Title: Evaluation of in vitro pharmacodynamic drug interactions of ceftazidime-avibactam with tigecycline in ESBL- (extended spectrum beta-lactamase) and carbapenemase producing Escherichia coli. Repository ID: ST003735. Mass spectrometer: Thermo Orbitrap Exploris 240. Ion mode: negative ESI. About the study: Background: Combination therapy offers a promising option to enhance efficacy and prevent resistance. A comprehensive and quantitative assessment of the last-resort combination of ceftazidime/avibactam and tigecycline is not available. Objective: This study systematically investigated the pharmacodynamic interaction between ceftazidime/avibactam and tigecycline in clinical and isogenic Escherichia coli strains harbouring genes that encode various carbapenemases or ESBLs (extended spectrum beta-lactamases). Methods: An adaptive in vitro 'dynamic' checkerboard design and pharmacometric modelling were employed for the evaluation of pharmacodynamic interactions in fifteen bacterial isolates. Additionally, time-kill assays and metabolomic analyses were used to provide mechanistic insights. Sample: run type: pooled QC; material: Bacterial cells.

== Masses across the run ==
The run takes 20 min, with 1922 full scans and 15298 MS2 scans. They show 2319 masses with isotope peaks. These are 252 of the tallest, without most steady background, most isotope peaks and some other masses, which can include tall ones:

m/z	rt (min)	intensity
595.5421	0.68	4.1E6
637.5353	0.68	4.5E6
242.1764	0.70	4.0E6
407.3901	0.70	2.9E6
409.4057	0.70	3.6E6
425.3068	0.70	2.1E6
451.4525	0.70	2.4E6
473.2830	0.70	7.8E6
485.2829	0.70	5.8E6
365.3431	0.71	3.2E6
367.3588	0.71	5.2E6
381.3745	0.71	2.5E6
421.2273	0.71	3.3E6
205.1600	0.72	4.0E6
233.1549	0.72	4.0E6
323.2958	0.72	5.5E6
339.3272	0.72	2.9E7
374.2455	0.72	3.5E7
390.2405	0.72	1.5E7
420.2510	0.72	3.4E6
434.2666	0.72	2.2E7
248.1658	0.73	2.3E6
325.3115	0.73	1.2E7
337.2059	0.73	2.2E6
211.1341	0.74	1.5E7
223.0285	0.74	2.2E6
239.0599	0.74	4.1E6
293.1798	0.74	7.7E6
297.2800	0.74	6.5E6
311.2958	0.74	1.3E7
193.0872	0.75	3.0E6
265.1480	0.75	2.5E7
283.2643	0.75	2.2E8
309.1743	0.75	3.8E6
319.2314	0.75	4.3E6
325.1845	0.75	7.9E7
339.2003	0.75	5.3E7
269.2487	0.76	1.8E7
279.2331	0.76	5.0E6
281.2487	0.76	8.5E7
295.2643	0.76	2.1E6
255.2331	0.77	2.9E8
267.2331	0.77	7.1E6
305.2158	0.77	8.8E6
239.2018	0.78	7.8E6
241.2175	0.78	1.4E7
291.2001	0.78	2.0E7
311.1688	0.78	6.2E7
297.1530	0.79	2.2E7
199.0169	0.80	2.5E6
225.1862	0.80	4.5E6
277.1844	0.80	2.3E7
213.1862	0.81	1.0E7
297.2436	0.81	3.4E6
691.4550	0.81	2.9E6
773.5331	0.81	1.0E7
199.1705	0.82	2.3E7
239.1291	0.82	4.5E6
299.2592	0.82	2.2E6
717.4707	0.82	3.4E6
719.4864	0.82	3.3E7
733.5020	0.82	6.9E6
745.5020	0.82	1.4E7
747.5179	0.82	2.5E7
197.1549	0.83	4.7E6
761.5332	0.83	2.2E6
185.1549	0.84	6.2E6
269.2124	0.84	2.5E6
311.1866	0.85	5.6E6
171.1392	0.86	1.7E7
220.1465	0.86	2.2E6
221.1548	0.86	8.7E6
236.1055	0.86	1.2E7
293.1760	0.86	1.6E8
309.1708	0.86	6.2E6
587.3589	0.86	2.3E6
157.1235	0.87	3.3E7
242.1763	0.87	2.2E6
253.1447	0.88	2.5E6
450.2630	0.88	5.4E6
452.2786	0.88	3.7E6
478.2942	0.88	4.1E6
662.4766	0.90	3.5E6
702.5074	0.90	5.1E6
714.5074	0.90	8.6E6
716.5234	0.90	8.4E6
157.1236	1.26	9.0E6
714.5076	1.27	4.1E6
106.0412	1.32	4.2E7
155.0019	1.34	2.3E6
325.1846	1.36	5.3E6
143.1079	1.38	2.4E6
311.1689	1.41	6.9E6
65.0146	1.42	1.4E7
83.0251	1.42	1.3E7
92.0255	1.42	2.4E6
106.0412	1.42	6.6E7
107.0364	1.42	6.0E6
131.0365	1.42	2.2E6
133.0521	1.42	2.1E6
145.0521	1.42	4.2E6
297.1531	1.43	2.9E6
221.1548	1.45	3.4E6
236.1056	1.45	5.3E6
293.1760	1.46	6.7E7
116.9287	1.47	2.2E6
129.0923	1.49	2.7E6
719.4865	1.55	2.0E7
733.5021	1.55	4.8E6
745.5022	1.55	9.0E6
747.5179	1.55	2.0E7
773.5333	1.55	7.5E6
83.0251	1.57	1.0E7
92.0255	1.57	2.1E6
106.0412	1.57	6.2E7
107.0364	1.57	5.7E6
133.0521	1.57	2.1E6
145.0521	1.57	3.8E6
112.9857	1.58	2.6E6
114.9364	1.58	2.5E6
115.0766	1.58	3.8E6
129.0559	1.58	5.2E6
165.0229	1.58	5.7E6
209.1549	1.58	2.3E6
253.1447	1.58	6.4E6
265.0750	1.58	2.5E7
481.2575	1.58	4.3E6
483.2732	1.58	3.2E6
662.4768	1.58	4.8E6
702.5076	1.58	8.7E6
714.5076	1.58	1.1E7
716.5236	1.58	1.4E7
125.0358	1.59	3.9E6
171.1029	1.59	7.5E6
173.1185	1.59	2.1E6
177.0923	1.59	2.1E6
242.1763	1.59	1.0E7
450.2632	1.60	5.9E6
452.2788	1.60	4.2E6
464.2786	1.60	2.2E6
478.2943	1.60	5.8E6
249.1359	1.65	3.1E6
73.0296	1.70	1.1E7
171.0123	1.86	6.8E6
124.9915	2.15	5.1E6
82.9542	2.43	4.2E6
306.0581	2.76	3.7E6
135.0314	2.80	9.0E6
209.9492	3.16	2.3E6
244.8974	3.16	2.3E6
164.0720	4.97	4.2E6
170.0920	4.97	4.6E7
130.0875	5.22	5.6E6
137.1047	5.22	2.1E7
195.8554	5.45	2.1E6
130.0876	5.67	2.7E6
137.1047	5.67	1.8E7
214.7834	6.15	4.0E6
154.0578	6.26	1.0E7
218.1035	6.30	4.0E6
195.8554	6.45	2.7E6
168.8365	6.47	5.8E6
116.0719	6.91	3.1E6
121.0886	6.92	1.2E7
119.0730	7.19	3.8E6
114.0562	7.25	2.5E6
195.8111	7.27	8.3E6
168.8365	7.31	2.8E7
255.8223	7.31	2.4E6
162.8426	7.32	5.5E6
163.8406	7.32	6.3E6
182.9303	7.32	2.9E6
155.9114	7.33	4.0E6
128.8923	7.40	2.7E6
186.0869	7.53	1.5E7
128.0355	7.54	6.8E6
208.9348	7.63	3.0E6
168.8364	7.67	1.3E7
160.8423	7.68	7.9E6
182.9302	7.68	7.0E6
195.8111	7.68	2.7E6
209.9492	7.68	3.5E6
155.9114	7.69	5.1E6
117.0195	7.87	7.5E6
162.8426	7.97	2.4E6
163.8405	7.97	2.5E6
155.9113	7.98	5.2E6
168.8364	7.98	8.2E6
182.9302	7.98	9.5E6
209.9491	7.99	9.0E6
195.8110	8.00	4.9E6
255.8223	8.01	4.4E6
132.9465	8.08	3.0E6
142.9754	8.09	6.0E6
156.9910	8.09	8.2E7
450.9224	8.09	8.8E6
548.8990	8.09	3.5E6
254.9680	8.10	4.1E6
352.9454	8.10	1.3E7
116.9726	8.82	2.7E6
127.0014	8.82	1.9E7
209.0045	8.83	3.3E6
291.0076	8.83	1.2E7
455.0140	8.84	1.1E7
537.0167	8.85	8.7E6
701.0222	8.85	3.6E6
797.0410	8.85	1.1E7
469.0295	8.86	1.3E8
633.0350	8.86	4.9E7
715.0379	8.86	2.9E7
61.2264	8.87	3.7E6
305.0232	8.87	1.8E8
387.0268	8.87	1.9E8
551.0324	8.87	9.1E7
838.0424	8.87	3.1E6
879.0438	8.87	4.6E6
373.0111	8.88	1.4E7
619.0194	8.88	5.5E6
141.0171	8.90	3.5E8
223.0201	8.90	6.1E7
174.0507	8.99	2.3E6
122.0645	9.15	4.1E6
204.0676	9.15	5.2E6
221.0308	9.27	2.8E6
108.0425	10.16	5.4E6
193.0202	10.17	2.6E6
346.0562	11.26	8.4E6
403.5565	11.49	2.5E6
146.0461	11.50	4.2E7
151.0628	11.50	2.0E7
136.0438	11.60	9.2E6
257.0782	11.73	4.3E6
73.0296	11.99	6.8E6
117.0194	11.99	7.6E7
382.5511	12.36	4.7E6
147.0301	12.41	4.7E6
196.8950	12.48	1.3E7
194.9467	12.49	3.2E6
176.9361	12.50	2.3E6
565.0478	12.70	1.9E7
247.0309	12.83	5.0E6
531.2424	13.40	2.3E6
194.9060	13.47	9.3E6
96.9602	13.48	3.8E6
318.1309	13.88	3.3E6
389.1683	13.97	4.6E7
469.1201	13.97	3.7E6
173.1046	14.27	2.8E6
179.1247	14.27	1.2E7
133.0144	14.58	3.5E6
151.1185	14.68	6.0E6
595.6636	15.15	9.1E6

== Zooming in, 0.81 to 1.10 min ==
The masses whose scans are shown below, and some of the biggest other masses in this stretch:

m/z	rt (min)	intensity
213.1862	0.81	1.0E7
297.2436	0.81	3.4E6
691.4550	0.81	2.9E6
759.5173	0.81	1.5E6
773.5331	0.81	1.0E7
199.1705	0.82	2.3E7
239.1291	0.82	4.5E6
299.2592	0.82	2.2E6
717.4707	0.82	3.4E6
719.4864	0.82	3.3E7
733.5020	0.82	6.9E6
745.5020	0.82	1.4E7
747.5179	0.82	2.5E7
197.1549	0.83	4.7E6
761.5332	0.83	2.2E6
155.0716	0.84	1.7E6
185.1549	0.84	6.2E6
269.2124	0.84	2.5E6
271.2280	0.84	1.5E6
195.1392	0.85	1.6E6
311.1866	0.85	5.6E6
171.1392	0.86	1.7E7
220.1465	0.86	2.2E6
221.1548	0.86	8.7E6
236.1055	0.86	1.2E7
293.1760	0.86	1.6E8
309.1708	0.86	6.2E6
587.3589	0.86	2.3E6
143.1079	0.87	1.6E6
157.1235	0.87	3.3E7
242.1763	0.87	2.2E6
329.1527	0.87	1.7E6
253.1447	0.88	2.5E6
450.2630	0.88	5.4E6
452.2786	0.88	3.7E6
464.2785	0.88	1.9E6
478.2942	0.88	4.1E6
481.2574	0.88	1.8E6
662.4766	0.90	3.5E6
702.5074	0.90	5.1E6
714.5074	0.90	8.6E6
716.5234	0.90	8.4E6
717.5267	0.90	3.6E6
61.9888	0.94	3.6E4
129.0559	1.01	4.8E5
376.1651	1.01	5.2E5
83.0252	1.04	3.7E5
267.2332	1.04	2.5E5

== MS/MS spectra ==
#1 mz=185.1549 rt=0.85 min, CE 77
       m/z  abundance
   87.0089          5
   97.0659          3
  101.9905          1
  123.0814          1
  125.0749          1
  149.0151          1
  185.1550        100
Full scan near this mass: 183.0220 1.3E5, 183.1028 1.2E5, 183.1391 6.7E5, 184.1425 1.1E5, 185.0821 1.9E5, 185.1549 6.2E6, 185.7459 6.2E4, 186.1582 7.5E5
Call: The ion is C11H21O2-.

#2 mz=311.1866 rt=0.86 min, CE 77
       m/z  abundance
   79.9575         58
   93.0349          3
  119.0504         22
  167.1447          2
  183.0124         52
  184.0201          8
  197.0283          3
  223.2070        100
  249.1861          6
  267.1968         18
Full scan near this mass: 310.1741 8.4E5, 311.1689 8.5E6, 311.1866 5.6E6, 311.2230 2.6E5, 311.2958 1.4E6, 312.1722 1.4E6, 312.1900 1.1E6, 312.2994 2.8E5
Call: Likely formula C17H28O5 ([M-H]-, ion C17H27O5-). The spectrum may be mixed.
Annotated peaks:
- 119.0504 = C8H7O-
- 223.2070 = C15H27O- (loss of C2O4)
- 249.1861 = C16H25O2- (loss of CH2O3)
- 267.1968 = C16H27O3- (loss of CO2)
Chance of each structure for C17H28O5 [M-H]-:
- 11-(2-hydroxy-3,4-dimethyl-5-oxofuran-2-yl)undecanoic acid, CC1=C(C)C(O)(CCCCCCCCCCC(=O)O)OC1=O: 19%
- COC(C)(C)CCCC(C)CC=C(C(=O)O)C(C)=CC(=O)O: 15%
- 5-oxo-2-(1-oxododecan-2-yl)oxolane-2-carboxylic acid, CCCCCCCCCCC(C=O)C1(C(=O)O)CCC(=O)O1: 3%
- none of these: 63%

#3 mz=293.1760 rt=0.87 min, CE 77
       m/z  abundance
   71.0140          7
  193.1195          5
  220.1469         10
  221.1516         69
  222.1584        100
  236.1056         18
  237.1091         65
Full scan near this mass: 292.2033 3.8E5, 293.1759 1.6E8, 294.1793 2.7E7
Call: Likely formula C17H26O4 ([M-H]-, ion C17H25O4-). Much of the strong signal is not assigned to this ion.

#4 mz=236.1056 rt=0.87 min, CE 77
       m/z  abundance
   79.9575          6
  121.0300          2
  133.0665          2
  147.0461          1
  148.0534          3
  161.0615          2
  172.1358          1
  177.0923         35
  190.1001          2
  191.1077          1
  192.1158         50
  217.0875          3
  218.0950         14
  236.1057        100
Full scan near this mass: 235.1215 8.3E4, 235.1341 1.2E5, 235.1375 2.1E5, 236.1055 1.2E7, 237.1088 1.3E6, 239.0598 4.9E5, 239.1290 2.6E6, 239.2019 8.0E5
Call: Appears at about the same time as scan 3, which has this ion among its fragments, so it may be a piece formed before the scan. Without that clue: Losses from the precursor: H2O to 218.0950, CO2 to 192.1158. Candidate ion formulas, none certain: C9H19NO4P- 0.18.

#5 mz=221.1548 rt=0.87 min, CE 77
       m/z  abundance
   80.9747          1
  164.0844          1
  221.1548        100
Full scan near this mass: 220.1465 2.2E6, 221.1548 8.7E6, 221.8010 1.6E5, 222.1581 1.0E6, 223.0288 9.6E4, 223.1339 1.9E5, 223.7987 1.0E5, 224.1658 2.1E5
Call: Tentative composition C14H21O2-. May be an in-source fragment.

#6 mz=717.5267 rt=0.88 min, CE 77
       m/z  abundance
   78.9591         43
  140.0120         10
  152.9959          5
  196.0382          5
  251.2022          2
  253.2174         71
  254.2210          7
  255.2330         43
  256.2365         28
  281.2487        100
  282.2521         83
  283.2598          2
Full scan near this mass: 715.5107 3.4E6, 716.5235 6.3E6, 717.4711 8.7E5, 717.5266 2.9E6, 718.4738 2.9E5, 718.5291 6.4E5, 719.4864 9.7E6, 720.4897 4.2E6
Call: Tentatively the lipid PE 34:1 (C39H76NO8P, [M-H]-). What was isolated is the M+1 isotope of that ion.

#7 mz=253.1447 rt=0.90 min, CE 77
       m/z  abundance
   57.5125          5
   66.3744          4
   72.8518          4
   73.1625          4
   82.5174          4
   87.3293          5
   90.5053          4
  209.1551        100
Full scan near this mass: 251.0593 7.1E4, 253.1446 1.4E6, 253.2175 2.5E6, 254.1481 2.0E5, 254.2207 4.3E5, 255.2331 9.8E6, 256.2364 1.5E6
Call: Likely formula C14H22O4 ([M-H]-, ion C14H21O4-). A better scan would help confirm this. The spectrum may be mixed.
Annotated peaks:
- 209.1551 = C13H21O2- (loss of CO2)
Chance of each structure for C14H22O4 [M-H]-:
- C=C1C(=O)OC(CCCCCCCC)C1C(=O)O: 32%
- 4-methyl-2-octyl-5-oxo-2H-furan-3-carboxylic acid, CCCCCCCCC1OC(=O)C(C)=C1C(=O)O: 3%
- none of these: 65%

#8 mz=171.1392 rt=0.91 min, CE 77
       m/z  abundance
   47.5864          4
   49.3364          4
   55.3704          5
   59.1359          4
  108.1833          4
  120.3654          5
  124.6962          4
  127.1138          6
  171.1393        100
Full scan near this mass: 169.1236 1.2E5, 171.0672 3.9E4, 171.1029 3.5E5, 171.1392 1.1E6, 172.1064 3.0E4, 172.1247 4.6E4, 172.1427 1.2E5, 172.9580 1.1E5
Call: The ion is C10H19O2-. A better scan would help confirm this.

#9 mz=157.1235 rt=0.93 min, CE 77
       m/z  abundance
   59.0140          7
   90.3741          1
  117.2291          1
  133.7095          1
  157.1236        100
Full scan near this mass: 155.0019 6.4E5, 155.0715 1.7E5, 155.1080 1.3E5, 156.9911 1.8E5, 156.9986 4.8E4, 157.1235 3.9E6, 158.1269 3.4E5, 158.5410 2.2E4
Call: Likely formula C9H18O2 ([M-H]-, ion C9H17O2-). A better scan would help confirm this.
Annotated peaks:
- 59.0140 = C2H3O2- (loss of C7H14)
- 157.1236 = C9H17O2- (precursor)
Chance of each structure for C9H18O2 [M-H]-:
- Heptyl acetate, CCCCCCCOC(C)=O: 26%
- none of these: 74%

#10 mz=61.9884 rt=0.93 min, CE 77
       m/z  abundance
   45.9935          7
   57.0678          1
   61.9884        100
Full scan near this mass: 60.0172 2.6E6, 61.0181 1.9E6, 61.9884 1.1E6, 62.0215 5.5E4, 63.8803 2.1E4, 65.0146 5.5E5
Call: The ion is NO3-. May be an in-source fragment.

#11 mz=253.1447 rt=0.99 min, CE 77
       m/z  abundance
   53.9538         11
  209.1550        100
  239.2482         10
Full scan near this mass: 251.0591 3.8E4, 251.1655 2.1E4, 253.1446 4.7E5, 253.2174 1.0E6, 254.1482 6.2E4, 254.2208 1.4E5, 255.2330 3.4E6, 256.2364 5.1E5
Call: Likely formula C14H22O4 ([M-H]-, ion C14H21O4-). The spectrum may be mixed.
Annotated peaks:
- 209.1550 = C13H21O2- (loss of CO2)
Chance of each structure for C14H22O4 [M-H]-:
- C=C1C(=O)OC(CCCCCCCC)C1C(=O)O: 36%
- 4-methyl-2-octyl-5-oxo-2H-furan-3-carboxylic acid, CCCCCCCCC1OC(=O)C(C)=C1C(=O)O: 4%
- none of these: 60%

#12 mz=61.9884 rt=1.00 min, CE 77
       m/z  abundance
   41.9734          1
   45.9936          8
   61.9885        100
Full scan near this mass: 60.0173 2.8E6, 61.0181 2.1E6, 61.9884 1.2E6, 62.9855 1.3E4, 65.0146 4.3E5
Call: The ion is NO3-. May be an in-source fragment.

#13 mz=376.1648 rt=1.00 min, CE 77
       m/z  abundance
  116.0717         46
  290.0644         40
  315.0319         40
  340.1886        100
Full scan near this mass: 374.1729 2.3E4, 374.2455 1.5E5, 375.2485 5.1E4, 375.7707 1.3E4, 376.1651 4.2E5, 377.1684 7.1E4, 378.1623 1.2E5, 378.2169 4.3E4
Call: Likely formula C16H27N3O5 ([M+Cl]-, ion C16H27ClN3O5-). This ion alone may not settle the call.
Annotated peaks:
- 116.0717 = C5H10NO2-
- 340.1886 = C16H26N3O5- (loss of HCl)

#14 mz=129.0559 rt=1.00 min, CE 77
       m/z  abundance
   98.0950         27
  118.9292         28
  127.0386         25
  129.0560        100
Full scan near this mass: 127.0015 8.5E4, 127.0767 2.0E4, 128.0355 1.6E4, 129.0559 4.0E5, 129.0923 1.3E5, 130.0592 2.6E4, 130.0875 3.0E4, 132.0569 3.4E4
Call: The ion is C6H9O3-.

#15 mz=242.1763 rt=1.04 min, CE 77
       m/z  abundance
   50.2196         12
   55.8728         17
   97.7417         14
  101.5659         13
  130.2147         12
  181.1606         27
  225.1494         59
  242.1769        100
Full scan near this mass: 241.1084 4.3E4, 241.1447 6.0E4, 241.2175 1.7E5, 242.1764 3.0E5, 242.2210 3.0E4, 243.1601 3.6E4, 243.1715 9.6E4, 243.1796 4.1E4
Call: Likely formula C13H25NO3 ([M-H]-, ion C13H24NO3-). Likely class: Fatty Acyls.
Annotated peaks:
- 181.1606 = C12H21O- (loss of CH3NO2)
- 225.1494 = C13H21O3- (loss of NH3)
- 242.1769 = C13H24NO3- (precursor)
Chance of each structure for C13H25NO3 [M-H]-:
- 13-amino-13-oxotridecanoic acid, NC(=O)CCCCCCCCCCCC(=O)O (in silico): 17%
- none of these: 83%

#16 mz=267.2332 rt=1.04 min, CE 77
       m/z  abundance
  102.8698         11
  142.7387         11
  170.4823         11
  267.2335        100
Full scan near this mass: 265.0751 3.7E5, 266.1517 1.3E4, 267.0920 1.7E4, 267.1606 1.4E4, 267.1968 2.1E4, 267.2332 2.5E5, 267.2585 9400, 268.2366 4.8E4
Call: The ion is C17H31O2-. A better scan would help confirm this.

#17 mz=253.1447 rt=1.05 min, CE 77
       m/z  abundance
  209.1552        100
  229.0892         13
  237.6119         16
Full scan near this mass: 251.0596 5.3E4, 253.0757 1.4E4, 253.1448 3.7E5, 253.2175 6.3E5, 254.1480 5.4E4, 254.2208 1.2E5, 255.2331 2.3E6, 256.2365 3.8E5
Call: Likely formula C14H22O4 ([M-H]-, ion C14H21O4-). A better scan would help confirm this. The spectrum may be mixed.
Annotated peaks:
- 209.1552 = C13H21O2- (loss of CO2)
Chance of each structure for C14H22O4 [M-H]-:
- C=C1C(=O)OC(CCCCCCCC)C1C(=O)O: 32%
- 4-methyl-2-octyl-5-oxo-2H-furan-3-carboxylic acid, CCCCCCCCC1OC(=O)C(C)=C1C(=O)O: 5%
- none of these: 63%

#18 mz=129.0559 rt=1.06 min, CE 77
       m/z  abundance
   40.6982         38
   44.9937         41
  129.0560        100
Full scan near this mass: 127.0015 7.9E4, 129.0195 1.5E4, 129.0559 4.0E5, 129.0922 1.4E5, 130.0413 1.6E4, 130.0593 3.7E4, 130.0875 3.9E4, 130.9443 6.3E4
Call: Tentative composition C6H9O3-. A better scan would help confirm this.

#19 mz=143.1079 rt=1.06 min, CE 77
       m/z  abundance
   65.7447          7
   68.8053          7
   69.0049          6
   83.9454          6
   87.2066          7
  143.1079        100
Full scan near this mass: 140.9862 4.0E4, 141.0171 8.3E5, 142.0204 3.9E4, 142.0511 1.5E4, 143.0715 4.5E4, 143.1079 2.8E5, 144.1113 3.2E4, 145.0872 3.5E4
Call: The ion is C8H15O2-. A better scan would help confirm this.

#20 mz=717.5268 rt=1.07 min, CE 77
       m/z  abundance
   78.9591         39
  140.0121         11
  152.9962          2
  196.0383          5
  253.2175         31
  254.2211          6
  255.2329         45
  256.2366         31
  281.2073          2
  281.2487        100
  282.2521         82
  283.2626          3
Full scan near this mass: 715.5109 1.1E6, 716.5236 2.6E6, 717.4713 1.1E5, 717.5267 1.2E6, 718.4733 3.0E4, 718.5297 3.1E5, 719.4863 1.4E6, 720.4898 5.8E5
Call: Probably PE 34:1, C39H76NO8P, as [M-H]-. What was isolated is the M+1 isotope of that ion.

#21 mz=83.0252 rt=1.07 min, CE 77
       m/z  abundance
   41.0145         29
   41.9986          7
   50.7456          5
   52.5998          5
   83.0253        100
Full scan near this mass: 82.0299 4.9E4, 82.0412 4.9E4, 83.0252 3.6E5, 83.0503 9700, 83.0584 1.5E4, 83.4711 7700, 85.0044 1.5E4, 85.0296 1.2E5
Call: Likely formula C3H4N2O ([M-H]-, ion C3H3N2O-).
Annotated peaks:
- 41.9986 = CNO- (loss of C2H3N)
- 83.0253 = C3H3N2O- (precursor)
Chance of each structure for C3H4N2O [M-H]-:
- N-cyanoacetamide, CC(=O)NC#N: 35%
- none of these: 65%

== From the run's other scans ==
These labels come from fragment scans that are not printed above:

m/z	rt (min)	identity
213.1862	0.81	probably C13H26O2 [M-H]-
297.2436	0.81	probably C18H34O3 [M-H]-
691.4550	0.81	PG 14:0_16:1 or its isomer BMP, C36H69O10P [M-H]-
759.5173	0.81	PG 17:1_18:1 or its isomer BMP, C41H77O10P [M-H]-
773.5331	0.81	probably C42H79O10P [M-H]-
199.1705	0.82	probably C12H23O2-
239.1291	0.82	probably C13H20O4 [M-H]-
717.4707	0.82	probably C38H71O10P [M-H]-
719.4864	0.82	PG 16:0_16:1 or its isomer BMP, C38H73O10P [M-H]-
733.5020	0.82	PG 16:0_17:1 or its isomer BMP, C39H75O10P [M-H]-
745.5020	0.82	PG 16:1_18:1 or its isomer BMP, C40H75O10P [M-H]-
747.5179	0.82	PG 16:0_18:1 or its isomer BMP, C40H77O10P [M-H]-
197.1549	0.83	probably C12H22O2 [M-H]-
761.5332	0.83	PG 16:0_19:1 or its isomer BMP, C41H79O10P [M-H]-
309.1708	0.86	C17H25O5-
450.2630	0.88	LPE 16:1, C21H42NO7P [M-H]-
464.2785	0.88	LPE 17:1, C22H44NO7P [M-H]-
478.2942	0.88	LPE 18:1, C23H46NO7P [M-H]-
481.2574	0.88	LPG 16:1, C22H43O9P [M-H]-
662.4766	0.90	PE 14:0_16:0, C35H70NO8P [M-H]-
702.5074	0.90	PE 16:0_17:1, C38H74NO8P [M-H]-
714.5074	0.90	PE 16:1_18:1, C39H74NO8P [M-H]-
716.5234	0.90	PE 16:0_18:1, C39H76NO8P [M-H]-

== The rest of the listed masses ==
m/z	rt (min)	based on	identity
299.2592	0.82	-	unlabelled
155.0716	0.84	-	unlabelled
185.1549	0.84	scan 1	probably C11H21O2-
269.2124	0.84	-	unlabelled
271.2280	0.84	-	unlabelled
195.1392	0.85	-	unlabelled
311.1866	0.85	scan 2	probably C17H28O5 [M-H]- (the spectrum may be mixed)
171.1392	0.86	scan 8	probably C10H19O2-
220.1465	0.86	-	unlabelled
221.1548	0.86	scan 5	tentatively C14H21O2-
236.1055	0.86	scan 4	unlabelled
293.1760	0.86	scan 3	probably C17H26O4 [M-H]- (the spectrum may be mixed)
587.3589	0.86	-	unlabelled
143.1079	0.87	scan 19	probably C8H15O2-
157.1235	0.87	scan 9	probably C9H18O2 [M-H]-
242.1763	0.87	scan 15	probably C13H25NO3 [M-H]-
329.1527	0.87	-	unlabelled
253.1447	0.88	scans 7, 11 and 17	probably C14H22O4 [M-H]- (the spectrum may be mixed)
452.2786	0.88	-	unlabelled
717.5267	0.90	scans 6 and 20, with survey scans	probably an isotope peak of 716.5234
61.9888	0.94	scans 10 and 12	probably NO3-
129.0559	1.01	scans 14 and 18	probably C6H9O3-
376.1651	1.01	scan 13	probably C16H27N3O5 [M+Cl]-
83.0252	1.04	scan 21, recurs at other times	probably C3H4N2O [M-H]- (perhaps background, or a peak's tail)
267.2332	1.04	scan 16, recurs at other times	probably C17H31O2- (perhaps background, or a peak's tail)